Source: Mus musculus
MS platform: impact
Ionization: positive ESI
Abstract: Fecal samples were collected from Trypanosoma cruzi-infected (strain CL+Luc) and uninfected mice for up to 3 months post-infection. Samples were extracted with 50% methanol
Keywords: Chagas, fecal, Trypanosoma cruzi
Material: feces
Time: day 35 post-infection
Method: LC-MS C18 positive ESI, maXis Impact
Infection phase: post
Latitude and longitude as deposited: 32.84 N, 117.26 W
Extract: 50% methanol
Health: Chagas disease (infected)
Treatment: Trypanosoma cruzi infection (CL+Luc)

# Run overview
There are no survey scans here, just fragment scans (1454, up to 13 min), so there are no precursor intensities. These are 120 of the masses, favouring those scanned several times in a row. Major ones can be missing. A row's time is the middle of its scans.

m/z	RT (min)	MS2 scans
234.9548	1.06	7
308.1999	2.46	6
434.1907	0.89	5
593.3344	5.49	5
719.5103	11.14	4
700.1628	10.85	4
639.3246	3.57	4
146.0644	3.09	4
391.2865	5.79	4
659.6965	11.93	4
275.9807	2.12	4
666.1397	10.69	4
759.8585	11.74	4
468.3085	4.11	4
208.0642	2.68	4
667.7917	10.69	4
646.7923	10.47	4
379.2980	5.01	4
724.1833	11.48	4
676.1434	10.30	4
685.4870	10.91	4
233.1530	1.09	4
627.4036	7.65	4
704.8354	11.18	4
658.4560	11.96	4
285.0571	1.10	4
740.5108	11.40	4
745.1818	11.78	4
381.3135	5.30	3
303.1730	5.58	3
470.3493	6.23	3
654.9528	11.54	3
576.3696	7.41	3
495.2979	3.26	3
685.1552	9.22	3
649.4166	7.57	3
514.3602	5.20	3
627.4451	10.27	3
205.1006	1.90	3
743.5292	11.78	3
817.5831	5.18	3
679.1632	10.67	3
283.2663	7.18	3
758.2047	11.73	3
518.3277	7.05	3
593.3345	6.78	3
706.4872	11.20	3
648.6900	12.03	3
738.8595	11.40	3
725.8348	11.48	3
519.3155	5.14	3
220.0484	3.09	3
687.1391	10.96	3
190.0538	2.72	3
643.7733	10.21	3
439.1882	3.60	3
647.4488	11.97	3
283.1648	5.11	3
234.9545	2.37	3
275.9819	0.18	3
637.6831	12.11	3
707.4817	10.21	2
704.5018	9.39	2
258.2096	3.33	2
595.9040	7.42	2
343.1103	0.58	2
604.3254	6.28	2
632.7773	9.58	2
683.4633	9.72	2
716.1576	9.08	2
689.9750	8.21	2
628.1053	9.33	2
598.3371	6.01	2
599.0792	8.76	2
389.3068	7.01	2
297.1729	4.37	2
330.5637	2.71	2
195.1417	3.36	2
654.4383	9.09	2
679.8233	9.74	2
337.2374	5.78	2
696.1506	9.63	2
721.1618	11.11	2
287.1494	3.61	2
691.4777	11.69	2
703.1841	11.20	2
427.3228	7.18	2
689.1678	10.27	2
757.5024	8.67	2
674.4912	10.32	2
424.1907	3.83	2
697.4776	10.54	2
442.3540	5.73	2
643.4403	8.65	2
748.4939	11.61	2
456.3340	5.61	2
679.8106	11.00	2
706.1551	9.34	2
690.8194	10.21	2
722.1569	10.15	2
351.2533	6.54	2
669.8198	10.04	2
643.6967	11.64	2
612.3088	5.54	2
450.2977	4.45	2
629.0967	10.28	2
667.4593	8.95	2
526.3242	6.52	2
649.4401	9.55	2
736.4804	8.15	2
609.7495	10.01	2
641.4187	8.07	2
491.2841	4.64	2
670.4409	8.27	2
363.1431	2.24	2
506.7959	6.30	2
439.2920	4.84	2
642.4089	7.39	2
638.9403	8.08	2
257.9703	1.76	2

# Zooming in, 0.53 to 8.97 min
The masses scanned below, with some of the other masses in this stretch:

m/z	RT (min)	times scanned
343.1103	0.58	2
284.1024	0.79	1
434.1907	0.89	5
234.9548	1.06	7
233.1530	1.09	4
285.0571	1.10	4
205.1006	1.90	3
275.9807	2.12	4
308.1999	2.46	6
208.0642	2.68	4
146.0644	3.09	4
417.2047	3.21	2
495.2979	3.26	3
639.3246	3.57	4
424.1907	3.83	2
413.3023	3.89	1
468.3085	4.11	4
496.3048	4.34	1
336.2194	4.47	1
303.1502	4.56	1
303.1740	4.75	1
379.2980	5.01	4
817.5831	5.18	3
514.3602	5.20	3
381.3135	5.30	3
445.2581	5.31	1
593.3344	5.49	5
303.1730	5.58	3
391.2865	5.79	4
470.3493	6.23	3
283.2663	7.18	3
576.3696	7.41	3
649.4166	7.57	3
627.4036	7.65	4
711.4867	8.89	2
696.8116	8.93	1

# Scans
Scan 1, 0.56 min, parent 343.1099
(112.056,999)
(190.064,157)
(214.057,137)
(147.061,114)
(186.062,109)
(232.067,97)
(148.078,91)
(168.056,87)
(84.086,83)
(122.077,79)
The ion is C13H19N4O5S+. This scan alone may not settle the call.

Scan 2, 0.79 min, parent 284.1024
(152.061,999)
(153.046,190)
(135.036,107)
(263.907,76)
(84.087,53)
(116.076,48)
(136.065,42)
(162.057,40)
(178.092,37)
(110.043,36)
Ion formula probably C10H14N5O5+. This scan alone may not settle the call. Some main peaks are unassigned, so the spectrum may be mixed.

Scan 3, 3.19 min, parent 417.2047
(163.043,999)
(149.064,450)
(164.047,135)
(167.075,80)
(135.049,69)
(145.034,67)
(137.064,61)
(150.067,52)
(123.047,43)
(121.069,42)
Candidate ion formulas, none certain: C19H33N2O6S+, score 0.14.

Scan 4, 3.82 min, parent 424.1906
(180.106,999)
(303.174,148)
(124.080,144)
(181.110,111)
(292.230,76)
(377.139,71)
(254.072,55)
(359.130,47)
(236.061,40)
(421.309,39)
Ion formula probably C21H27N3NaO5+. This ion alone may not settle the call. Some main peaks are unassigned, so the spectrum may be mixed.

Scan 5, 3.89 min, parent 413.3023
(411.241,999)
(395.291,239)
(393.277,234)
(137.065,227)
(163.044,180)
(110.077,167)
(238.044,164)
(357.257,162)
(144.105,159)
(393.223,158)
Precursor loses H2O to 395.291.

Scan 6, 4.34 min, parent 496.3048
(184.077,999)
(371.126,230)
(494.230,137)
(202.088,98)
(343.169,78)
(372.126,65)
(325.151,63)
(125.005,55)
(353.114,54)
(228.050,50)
Ion formula probably C23H47NO8P+. The call may need more than this one scan.
Peaks:
  184.077 = C12H10NO+
  202.088 = C12H12NO2+

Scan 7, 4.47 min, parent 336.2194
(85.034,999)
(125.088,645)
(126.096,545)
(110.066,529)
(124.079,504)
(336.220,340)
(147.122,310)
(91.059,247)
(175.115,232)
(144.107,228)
Ion formula probably C19H30NO4+. Some main peaks are unassigned, so the spectrum may be mixed.

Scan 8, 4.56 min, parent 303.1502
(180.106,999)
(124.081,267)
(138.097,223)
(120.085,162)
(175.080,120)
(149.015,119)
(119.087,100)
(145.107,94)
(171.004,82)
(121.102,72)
Small ions: 121.102 C9H13+, 119.087 C9H11+.

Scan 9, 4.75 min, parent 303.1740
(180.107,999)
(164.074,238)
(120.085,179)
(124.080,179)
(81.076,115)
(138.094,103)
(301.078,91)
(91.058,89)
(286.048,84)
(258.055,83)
Candidate ion formulas, none certain: C14H27N2O3S+, score 0.18.

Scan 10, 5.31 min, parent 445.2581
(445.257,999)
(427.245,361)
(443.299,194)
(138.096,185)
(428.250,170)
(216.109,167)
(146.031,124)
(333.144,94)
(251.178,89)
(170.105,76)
The ion is C24H38NaO6+. This ion alone may not settle the call.

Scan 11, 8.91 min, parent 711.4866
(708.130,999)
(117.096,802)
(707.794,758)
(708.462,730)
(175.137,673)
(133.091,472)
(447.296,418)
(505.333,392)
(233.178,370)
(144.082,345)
Small ions: 144.082 C10H10N+.

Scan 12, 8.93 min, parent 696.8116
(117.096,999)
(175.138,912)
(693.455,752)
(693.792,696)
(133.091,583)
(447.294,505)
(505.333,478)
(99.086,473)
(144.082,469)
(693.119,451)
Small ions: 144.082 C10H10N+.

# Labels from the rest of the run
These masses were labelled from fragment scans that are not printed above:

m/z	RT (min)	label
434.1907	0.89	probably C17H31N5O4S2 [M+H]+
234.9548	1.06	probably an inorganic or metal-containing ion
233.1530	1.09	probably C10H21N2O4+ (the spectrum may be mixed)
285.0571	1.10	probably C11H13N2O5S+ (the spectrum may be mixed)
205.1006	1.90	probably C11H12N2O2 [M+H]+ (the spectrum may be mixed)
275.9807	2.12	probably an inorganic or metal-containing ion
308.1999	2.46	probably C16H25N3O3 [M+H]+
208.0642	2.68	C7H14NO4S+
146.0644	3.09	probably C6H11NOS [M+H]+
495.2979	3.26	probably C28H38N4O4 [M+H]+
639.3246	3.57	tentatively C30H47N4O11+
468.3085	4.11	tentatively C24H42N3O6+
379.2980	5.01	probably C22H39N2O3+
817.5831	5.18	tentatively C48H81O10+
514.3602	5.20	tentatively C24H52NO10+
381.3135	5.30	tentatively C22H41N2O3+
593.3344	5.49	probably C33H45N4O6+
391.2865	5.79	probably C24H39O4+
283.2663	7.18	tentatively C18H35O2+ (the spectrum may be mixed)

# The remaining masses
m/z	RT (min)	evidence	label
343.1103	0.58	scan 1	probably C13H19N4O5S+
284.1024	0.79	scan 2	tentatively C10H14N5O5+ (the spectrum may be mixed)
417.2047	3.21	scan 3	no label
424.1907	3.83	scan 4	tentatively C21H27N3NaO5+ (the spectrum may be mixed)
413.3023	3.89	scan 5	no label
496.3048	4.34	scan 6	tentatively C23H47NO8P+
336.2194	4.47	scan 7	tentatively C19H30NO4+ (the spectrum may be mixed)
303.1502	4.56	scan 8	no label
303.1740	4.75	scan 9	no label
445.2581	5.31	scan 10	probably C24H38NaO6+
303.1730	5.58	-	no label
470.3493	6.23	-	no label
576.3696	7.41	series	probably a PEG-type polymer or detergent, one of a series 44.026 Da apart in neutral mass
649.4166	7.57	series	probably a PEG-type polymer or detergent, one of a series 44.026 Da apart in neutral mass
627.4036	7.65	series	probably a PEG-type polymer or detergent, one of a series 44.026 Da apart in neutral mass
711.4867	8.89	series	probably a PEG-type polymer or detergent, one of a series 44.026 Da apart in neutral mass
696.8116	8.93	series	probably a PEG-type polymer or detergent, one of a series 44.026 Da apart in neutral mass